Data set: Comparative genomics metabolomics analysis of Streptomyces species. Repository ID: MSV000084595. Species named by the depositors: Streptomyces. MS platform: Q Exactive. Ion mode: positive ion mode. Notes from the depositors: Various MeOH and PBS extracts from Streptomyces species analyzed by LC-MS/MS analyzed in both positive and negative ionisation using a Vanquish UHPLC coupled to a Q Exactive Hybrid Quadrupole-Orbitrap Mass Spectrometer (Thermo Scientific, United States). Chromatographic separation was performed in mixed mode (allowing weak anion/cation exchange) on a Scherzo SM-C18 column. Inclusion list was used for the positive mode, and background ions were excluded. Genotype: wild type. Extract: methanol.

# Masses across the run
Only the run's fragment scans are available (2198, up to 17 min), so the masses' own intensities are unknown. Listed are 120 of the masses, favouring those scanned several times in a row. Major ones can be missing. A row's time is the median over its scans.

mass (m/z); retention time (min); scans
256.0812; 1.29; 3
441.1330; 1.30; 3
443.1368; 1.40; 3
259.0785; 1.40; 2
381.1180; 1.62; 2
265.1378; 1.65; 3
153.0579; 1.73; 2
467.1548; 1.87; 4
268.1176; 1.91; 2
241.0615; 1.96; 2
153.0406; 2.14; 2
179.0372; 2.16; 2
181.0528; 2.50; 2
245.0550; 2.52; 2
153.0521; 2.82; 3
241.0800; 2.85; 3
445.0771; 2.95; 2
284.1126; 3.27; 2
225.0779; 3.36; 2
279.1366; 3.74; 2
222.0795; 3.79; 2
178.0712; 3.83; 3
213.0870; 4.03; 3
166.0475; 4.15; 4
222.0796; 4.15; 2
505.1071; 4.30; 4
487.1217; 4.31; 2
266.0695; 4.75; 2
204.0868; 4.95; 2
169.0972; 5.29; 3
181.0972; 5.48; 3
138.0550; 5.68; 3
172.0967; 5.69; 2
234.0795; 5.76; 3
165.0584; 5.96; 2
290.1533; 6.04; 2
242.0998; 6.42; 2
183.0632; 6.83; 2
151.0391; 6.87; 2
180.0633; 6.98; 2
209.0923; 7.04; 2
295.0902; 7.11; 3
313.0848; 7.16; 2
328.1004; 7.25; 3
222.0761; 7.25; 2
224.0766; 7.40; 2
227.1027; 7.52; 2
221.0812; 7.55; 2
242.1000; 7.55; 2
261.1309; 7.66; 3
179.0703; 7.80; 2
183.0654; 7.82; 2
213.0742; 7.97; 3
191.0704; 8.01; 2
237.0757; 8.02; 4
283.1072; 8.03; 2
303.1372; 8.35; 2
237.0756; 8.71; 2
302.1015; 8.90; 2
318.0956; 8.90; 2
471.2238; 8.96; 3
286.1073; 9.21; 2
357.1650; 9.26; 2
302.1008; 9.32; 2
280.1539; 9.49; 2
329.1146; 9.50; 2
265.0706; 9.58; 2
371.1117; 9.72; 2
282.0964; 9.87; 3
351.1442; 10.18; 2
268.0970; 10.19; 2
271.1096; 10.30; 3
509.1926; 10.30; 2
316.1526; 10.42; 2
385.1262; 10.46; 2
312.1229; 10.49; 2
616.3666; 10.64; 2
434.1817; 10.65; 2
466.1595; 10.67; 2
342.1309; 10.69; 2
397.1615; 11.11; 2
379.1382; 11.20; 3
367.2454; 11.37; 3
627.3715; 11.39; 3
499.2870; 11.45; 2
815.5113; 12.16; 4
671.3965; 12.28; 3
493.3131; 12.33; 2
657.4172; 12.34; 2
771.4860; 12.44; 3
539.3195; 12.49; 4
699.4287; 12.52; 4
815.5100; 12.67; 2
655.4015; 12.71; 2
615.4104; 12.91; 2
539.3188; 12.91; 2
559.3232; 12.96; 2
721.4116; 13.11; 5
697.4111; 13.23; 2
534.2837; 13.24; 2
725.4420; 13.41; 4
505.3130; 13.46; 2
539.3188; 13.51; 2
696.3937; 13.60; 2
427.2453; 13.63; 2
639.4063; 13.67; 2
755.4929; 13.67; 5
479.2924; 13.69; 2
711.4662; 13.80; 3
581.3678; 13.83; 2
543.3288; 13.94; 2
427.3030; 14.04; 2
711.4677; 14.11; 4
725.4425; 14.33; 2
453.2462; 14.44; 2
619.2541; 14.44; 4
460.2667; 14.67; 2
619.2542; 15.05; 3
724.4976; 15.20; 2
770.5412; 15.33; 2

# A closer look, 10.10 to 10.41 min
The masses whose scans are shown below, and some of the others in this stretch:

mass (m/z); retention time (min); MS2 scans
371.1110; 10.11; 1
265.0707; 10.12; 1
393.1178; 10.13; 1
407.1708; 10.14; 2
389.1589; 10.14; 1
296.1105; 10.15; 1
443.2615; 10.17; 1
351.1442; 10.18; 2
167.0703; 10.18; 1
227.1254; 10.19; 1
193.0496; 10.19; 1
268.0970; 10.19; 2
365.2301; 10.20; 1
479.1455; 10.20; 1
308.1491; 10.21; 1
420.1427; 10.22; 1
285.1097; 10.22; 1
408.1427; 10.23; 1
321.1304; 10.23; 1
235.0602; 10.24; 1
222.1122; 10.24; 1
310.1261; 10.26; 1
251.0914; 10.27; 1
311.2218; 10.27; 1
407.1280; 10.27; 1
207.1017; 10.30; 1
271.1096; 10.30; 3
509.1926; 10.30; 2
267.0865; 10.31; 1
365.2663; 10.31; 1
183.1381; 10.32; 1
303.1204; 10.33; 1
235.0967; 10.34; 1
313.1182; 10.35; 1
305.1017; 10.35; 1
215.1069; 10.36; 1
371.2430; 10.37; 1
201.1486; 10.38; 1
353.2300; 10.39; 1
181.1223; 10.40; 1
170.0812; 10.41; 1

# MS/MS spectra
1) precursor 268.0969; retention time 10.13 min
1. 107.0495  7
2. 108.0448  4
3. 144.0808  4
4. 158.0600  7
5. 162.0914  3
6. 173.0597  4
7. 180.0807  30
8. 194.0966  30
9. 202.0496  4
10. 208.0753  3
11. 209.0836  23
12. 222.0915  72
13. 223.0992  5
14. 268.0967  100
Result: C16H14NO3+; most likely C16H13NO3 as [M+H]+. No structure assigned.
Peaks:
  107.0495: C7H7O+
  108.0448: C6H6NO+
  144.0808: C10H10N+
  158.0600: C10H8NO+
  173.0597: C11H9O2+ (C5H5NO lost)
  180.0807: C13H10N+ (C3H4O3 lost)
  194.0966: C14H12N+ (C2H2O3 lost)
  202.0496: C11H8NO3+ (C5H6 lost)
  209.0836: C14H11NO+•
  222.0915: C15H12NO+ (CH2O2 lost)
  268.0967: C16H14NO3+ precursor

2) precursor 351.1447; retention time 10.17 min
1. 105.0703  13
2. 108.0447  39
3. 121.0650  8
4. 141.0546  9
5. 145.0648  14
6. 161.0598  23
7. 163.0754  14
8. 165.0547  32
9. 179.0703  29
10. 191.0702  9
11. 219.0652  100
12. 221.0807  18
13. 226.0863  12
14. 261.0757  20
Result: C18H23O7+; most likely C18H22O7 as [M+H]+. No structure assigned.
Peaks:
  105.0703: C8H9+
  121.0650: C8H9O+
  141.0546: C7H9O3+
  145.0648: C10H9O+
  161.0598: C10H9O2+
  163.0754: C10H11O2+
  165.0547: C9H9O3+
  179.0703: C10H11O3+
  191.0702: C11H11O3+
  219.0652: C12H11O4+
  221.0807: C12H13O4+
  261.0757: C14H13O5+ (C4H10O2 lost)

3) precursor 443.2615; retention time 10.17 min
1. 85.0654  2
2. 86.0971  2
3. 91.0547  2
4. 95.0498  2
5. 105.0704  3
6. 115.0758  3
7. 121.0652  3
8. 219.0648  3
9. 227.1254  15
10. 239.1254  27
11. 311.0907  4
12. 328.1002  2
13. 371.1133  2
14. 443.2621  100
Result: Small ions: 121.0652 C8H9O+, 115.0758 C6H11O2+, 105.0704 C8H9+, 95.0498 C6H7O+, 91.0547 C7H7+, 86.0971 C5H12N+, 85.0654 C5H9O+.

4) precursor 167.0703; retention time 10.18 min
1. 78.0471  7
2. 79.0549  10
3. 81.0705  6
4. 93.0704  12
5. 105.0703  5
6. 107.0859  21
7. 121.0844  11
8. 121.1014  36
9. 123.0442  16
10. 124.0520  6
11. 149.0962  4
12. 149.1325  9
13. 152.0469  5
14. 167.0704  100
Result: C9H11O3+; most likely C9H10O3 as [M+H]+. No structure assigned.
Peaks:
  78.0471: C6H6+•
  79.0549: C6H7+ (C3H4O3 lost)
  81.0705: C6H9+ (C3H2O3 lost)
  93.0704: C7H9+ (C2H2O3 lost)
  105.0703: C8H9+ (CH2O3 lost)
  123.0442: C7H7O2+ (C2H4O lost)
  124.0520: C7H8O2+•
  152.0469: C8H8O3+•
  167.0704: C9H11O3+ precursor

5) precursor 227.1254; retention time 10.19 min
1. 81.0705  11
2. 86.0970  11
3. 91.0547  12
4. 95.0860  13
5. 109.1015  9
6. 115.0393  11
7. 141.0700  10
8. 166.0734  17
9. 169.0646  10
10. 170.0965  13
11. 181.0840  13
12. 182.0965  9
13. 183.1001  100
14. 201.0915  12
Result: Precursor loses C2H6O to 181.0840. Small ions: 86.0970 C5H12N+.

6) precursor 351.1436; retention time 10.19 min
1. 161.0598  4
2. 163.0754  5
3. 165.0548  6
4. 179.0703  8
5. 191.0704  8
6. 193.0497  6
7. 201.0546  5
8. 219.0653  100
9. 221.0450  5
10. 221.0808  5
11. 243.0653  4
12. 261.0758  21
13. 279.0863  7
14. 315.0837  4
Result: C18H23O7+; most likely C18H22O7 as [M+H]+. No structure assigned.
Peaks:
  161.0598: C10H9O2+
  163.0754: C10H11O2+
  165.0548: C9H9O3+
  179.0703: C10H11O3+
  191.0704: C11H11O3+
  193.0497: C10H9O4+
  201.0546: C12H9O3+
  219.0653: C12H11O4+
  221.0450: C11H9O5+
  221.0808: C12H13O4+
  261.0758: C14H13O5+ (C4H10O2 lost)
  279.0863: C14H15O6+ (C4H8O lost)

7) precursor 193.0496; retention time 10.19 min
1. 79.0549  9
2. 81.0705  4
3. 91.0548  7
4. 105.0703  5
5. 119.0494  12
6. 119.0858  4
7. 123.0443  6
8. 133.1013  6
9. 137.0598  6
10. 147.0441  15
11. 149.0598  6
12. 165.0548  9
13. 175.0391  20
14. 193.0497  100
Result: Best ion formula, uncertain: C10H9O4+. The call may need more than this one scan.
Peaks:
  79.0549: C6H7+
  91.0548: C7H7+
  105.0703: C8H9+ (C2O4 lost)
  119.0494: C8H7O+ (C2H2O3 lost)
  123.0443: C7H7O2+ (C3H2O2 lost)
  137.0598: C8H9O2+ (C2O2 lost)
  147.0441: C9H7O2+ (CH2O2 lost)
  149.0598: C9H9O2+ (CO2 lost)
  165.0548: C9H9O3+ (CO lost)
  175.0391: C10H7O3+ (H2O lost)
  193.0497: C10H9O4+ precursor

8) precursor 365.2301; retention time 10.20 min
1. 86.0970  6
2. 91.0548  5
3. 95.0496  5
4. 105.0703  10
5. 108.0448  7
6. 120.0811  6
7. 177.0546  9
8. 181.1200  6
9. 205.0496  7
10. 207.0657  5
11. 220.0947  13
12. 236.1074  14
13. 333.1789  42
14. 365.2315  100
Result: Small ions: 120.0811 C8H10N+, 108.0448 C6H6NO+, 105.0703 C8H9+, 95.0496 C6H7O+, 91.0548 C7H7+, 86.0970 C5H12N+.

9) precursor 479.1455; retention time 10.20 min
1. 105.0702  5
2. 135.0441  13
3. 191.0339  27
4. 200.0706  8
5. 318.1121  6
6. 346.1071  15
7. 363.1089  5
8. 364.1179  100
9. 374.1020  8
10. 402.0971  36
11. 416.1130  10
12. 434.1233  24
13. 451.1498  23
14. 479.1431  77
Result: Candidate ion formulas, none certain: C25H23N2O8+ 0.16.

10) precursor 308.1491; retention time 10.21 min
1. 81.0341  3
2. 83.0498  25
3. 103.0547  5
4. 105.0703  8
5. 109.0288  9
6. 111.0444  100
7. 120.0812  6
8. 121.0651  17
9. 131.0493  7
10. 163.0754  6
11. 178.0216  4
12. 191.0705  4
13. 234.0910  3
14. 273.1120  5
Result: Composition C16H22NO5+; not identified further.
Peaks:
  83.0498: C5H7O+
  103.0547: C8H7+
  105.0703: C8H9+
  109.0288: C6H5O2+
  111.0444: C6H7O2+
  121.0651: C8H9O+
  131.0493: C9H7O+
  163.0754: C10H11O2+
  191.0705: C11H11O3+
  273.1120: C16H17O4+ (H2O + NH3 lost)

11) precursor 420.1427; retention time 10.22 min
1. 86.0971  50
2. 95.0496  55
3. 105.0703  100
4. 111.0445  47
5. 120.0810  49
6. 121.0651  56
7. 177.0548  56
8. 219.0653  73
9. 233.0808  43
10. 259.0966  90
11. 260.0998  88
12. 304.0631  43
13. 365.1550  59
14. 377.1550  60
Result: Small ions: 121.0651 C8H9O+, 120.0810 C8H10N+, 111.0445 C6H7O2+, 105.0703 C8H9+, 95.0496 C6H7O+, 86.0971 C5H12N+. Possible markers: 120.0810 (phenylalanine immonium), 86.0971 (leucine or isoleucine immonium).

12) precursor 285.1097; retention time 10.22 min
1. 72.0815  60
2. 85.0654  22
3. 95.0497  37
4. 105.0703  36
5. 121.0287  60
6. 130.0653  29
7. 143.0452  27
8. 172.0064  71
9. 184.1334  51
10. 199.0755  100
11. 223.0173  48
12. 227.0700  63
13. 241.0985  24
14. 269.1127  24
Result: Small ions: 143.0452 C5H7N2O3+, 130.0653 C9H8N+, 105.0703 C8H9+, 95.0497 C6H7O+, 85.0654 C5H9O+, 72.0815 C4H10N+. Possible markers: 130.0653 (indole methylene).

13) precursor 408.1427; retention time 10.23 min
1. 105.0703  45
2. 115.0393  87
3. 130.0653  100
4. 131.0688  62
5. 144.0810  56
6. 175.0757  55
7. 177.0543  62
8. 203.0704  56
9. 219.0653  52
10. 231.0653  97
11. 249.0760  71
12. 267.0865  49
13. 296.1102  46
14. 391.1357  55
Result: Best ion formula, uncertain: C23H22NO6+. A better scan would help confirm this.
Peaks:
  105.0703: C8H9+
  115.0393: C5H7O3+
  130.0653: C9H8N+
  144.0810: C10H10N+
  175.0757: C11H11O2+
  177.0543: C10H9O3+
  203.0704: C12H11O3+
  219.0653: C12H11O4+
  231.0653: C13H11O4+
  249.0760: C13H13O5+
  267.0865: C13H15O6+

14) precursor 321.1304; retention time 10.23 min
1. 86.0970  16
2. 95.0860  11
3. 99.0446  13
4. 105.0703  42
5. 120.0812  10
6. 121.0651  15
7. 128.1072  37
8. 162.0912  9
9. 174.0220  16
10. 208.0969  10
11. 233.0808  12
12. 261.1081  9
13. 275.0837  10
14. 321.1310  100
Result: Candidate ion formulas, none certain: C13H25N2O3S2+ 0.13. Small ions: 128.1072 C7H14NO+, 121.0651 C8H9O+, 120.0812 C8H10N+, 105.0703 C8H9+, 99.0446 C5H7O2+, 95.0860 C7H11+, 86.0970 C5H12N+. Possible markers: 120.0812 (phenylalanine immonium), 86.0970 (leucine or isoleucine immonium).

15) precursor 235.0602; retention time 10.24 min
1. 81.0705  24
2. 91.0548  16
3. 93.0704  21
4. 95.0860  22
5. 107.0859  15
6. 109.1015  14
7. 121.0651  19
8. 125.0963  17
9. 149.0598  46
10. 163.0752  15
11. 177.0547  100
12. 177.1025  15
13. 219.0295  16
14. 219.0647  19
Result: C12H11O5+; most likely C12H10O5 as [M+H]+. No structure assigned.
Peaks:
  91.0548: C7H7+
  121.0651: C8H9O+
  149.0598: C9H9O2+ (C3H2O3 lost)
  163.0752: C10H11O2+ (C2O3 lost)
  177.0547: C10H9O3+ (C2H2O2 lost)
  219.0295: C11H7O5+ (CH4 lost)

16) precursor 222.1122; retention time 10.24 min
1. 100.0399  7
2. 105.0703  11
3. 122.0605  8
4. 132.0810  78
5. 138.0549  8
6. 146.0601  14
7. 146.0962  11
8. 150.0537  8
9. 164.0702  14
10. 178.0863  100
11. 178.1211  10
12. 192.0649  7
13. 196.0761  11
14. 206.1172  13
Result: C12H16NO3+; most likely C12H15NO3 as [M+H]+. No structure assigned.
Peaks:
  100.0399: C4H6NO2+
  105.0703: C8H9+
  122.0605: C7H8NO+
  132.0810: C9H10N+ (C3H6O3 lost)
  138.0549: C7H8NO2+ (C5H8O lost)
  146.0601: C9H8NO+ (C3H8O2 lost)
  146.0962: C10H12N+ (C2H4O3 lost)
  164.0702: C9H10NO2+ (C3H6O lost)
  178.0863: C10H12NO2+ (C2H4O lost)

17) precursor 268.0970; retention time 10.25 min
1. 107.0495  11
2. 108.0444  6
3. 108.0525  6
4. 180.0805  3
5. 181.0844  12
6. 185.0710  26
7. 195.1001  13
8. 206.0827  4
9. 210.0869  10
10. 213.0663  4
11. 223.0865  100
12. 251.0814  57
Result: Best ion formula, uncertain: C16H14NO3+. Much of the strong signal is not assigned to this ion.

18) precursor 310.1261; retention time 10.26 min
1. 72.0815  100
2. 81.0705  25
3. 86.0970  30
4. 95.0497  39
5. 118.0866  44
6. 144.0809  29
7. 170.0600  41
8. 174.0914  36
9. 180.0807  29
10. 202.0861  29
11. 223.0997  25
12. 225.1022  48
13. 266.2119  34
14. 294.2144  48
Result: Small ions: 144.0809 C10H10N+, 118.0866 C5H12NO2+, 95.0497 C6H7O+, 86.0970 C5H12N+, 81.0705 C6H9+, 72.0815 C4H10N+. Possible markers: 86.0970 (leucine or isoleucine immonium).

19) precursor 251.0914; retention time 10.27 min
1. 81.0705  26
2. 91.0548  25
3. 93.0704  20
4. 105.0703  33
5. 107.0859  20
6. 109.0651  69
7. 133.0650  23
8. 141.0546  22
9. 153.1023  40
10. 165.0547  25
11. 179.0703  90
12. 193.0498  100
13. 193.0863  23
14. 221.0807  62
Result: Composition C13H15O5+; not identified further.
Peaks:
  81.0705: C6H9+
  91.0548: C7H7+
  93.0704: C7H9+
  105.0703: C8H9+
  107.0859: C8H11+
  109.0651: C7H9O+
  133.0650: C9H9O+
  141.0546: C7H9O3+
  165.0547: C9H9O3+ (C4H6O2 lost)
  179.0703: C10H11O3+ (C3H4O2 lost)
  193.0498: C10H9O4+ (C3H6O lost)
  193.0863: C11H13O3+ (C2H2O2 lost)
  221.0807: C12H13O4+ (CH2O lost)

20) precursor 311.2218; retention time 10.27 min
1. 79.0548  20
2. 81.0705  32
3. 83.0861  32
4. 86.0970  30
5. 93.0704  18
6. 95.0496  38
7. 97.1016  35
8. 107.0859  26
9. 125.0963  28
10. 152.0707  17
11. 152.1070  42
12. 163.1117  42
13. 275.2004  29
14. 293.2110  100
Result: Precursor loses H2O to 293.2110, 2 H2O to 275.2004. Small ions: 125.0963 C8H13O+, 107.0859 C8H11+, 97.1016 C7H13+, 95.0496 C6H7O+, 93.0704 C7H9+, 86.0970 C5H12N+, 83.0861 C6H11+, 81.0705 C6H9+, 79.0548 C6H7+. Possible markers: 86.0970 (leucine or isoleucine immonium).

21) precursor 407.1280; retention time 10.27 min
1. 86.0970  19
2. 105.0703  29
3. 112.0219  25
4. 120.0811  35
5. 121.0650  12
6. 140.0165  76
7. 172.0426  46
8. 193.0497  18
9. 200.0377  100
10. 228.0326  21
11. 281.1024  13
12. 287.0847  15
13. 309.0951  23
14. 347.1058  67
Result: Candidate ion formulas, none certain: C19H23N2O6S+ 0.15. Small ions: 121.0650 C8H9O+, 120.0811 C8H10N+, 105.0703 C8H9+, 86.0970 C5H12N+. Possible markers: 120.0811 (phenylalanine immonium), 86.0970 (leucine or isoleucine immonium).

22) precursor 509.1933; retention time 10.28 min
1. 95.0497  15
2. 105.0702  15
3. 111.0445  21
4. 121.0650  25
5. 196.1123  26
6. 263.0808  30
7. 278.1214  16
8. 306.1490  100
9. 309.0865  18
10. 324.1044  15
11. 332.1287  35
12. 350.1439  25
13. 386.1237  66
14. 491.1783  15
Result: Small ions: 121.0650 C8H9O+, 111.0445 C6H7O2+, 105.0702 C8H9+, 95.0497 C6H7O+.

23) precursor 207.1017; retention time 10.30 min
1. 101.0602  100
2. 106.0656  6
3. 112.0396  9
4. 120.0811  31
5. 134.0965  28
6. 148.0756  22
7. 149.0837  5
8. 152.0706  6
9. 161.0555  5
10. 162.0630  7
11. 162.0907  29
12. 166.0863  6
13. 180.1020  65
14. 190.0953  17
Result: Small ions: 152.0706 C8H10NO2+, 148.0756 C9H10NO+, 134.0965 C9H12N+, 101.0602 C5H9O2+.

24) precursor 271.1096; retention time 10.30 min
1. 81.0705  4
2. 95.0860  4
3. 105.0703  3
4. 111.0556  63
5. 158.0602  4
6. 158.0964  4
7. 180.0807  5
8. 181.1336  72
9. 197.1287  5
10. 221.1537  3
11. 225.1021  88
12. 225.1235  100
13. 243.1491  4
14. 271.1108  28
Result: Best ion formula, uncertain: C14H20ClO3+. The call may need more than this one scan. Much of the strong signal is not assigned to this ion.

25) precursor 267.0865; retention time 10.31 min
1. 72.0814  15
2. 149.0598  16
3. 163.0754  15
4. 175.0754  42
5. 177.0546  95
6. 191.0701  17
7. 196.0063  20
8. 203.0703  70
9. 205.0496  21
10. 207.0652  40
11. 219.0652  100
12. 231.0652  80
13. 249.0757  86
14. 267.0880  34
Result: Composition C13H15O6+; not identified further.
Peaks:
  149.0598: C9H9O2+
  163.0754: C10H11O2+
  175.0754: C11H11O2+ (C2H4O4 lost)
  177.0546: C10H9O3+ (C3H6O3 lost)
  191.0701: C11H11O3+ (C2H4O3 lost)
  203.0703: C12H11O3+ (CH2O2 + H2O lost)
  205.0496: C11H9O4+ (C2H6O2 lost)
  207.0652: C11H11O4+ (C2H4O2 lost)
  219.0652: C12H11O4+ (CH4O2 lost)
  231.0652: C13H11O4+ (2 H2O lost)
  249.0757: C13H13O5+ (H2O lost)
  267.0880: C13H15O6+ precursor

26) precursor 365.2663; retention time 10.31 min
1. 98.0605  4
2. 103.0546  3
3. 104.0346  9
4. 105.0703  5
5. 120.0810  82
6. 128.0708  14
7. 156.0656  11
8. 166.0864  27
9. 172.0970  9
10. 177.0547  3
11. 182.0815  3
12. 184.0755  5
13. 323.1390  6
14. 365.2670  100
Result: Small ions: 156.0656 C7H10NO3+, 128.0708 C6H10NO2+, 120.0810 C8H10N+, 105.0703 C8H9+, 104.0346 C3H6NO3+, 98.0605 C5H8NO+. Possible markers: 120.0810 (phenylalanine immonium).

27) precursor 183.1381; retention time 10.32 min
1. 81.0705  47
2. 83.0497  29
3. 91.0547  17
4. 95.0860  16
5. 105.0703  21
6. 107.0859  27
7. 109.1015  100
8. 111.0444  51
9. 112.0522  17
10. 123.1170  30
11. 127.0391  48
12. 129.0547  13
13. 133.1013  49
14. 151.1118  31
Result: C11H19O2+; most likely C11H18O2 as [M+H]+. No structure assigned.
Peaks:
  81.0705: C6H9+
  83.0497: C5H7O+
  91.0547: C7H7+
  95.0860: C7H11+ (C4H8O2 lost)
  105.0703: C8H9+
  107.0859: C8H11+ (C3H8O2 lost)
  109.1015: C8H13+ (C3H6O2 lost)
  111.0444: C6H7O2+ (C5H12 lost)
  123.1170: C9H15+ (C2H4O2 lost)
  133.1013: C10H13+
  151.1118: C10H15O+ (CH4O lost)

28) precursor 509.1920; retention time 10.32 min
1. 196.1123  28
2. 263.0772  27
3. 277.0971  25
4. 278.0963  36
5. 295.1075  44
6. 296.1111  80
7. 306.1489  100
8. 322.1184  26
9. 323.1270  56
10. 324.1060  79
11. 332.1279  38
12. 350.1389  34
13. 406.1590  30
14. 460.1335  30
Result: Unassigned.

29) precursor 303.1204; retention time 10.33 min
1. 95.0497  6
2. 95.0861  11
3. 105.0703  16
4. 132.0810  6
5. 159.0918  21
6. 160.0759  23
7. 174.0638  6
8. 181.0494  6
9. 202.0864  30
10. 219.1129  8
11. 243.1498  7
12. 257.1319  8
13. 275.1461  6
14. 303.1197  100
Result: Small ions: 159.0918 C10H11N2+, 132.0810 C9H10N+, 105.0703 C8H9+, 95.0861 C7H11+, 95.0497 C6H7O+. Possible markers: 159.0918 (tryptophan immonium).

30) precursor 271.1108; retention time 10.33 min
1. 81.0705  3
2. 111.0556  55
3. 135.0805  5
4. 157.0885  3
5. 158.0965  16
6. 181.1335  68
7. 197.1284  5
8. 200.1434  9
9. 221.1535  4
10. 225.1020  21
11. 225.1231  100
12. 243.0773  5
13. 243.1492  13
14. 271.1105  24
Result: Small ions: 111.0556 C5H7N2O+.

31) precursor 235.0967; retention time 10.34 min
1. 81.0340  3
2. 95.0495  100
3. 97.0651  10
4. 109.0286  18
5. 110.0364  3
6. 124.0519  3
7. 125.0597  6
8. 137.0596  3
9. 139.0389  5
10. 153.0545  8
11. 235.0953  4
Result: Composition C13H15O4+; not identified further.
Peaks:
  95.0495: C6H7O+
  97.0651: C6H9O+
  109.0286: C6H5O2+
  125.0597: C7H9O2+
  139.0389: C7H7O3+ (C6H8O lost)
  153.0545: C8H9O3+ (C5H6O lost)
  235.0953: C13H15O4+ precursor

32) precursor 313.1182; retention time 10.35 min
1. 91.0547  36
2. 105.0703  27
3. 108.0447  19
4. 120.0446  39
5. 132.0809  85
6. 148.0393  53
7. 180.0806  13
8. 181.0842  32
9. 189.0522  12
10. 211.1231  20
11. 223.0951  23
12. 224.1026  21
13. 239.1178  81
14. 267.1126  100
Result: C17H17N2O4+; most likely C17H16N2O4 as [M+H]+. No structure assigned.
Peaks:
  91.0547: C7H7+
  105.0703: C8H9+
  108.0447: C6H6NO+
  120.0446: C7H6NO+
  132.0809: C9H10N+
  148.0393: C8H6NO2+
  180.0806: C13H10N+
  211.1231: C14H15N2+
  239.1178: C15H15N2O+ (C2H2O3 lost)
  267.1126: C16H15N2O2+ (CH2O2 lost)

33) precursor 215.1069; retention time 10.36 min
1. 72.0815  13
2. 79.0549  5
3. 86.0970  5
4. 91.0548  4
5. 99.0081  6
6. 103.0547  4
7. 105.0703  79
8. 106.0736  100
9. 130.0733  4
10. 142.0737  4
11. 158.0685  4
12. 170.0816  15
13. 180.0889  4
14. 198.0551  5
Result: Small ions: 105.0703 C8H9+, 86.0970 C5H12N+, 72.0815 C4H10N+.

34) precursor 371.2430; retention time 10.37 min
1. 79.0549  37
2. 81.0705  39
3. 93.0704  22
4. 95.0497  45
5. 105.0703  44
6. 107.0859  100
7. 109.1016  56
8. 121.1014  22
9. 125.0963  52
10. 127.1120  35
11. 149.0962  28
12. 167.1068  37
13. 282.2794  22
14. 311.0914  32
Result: Small ions: 149.0962 C10H13O+, 127.1120 C8H15O+, 125.0963 C8H13O+, 121.1014 C9H13+, 109.1016 C8H13+, 107.0859 C8H11+, 105.0703 C8H9+, 95.0497 C6H7O+, 93.0704 C7H9+, 81.0705 C6H9+, 79.0549 C6H7+.

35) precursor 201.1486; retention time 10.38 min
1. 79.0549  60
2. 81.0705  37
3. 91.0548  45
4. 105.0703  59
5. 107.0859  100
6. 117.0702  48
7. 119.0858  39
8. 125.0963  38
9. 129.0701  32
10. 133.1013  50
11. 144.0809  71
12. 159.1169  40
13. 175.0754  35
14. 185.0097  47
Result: Composition C11H21O3+; not identified further.
Peaks:
  79.0549: C6H7+
  81.0705: C6H9+
  91.0548: C7H7+
  105.0703: C8H9+
  107.0859: C8H11+
  117.0702: C9H9+
  119.0858: C9H11+
  125.0963: C8H13O+ (C3H8O2 lost)
  133.1013: C10H13+

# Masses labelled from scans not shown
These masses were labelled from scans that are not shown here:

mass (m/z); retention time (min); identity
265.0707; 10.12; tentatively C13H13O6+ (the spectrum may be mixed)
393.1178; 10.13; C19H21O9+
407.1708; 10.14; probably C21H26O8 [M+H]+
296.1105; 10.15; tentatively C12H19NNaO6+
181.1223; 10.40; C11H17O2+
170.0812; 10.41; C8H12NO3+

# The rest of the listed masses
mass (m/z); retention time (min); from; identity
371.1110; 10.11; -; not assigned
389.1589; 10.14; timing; probably [M+H-H2O]+ of the molecule that gives 407.1708 (C21H26O8)
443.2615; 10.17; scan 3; not assigned
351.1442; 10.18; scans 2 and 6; probably C18H22O7 [M+H]+
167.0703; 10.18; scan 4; probably C9H10O3 [M+H]+
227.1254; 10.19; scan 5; not assigned
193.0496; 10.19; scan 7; tentatively C10H9O4+
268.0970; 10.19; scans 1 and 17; probably C16H13NO3 [M+H]+
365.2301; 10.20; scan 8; not assigned
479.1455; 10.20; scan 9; not assigned
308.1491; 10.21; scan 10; C16H22NO5+
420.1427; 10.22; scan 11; not assigned
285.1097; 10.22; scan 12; not assigned
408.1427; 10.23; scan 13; tentatively C23H22NO6+
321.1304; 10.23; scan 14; not assigned
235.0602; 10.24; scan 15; probably C12H10O5 [M+H]+
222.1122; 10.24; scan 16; probably C12H15NO3 [M+H]+
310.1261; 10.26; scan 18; not assigned
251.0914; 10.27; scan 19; C13H15O5+
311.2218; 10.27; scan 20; not assigned
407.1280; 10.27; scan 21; not assigned
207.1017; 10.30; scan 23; not assigned
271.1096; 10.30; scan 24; tentatively C14H20ClO3+ (the spectrum may be mixed)
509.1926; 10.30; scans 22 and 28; not assigned
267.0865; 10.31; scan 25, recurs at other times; C13H15O6+ (perhaps background, or a peak's tail)
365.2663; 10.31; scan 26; not assigned
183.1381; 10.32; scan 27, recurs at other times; probably C11H18O2 [M+H]+ (perhaps background, or a peak's tail)
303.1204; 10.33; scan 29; not assigned
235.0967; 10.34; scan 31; C13H15O4+
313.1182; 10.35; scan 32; probably C17H16N2O4 [M+H]+
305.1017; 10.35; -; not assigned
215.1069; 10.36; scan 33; not assigned
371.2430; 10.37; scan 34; not assigned
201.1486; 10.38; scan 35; C11H21O3+
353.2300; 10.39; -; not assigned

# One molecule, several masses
- At 10.14 min, 2 masses probably come from one molecule, C21H26O8: 407.1708 [M+H]+ and 389.1589 [M+H-H2O]+.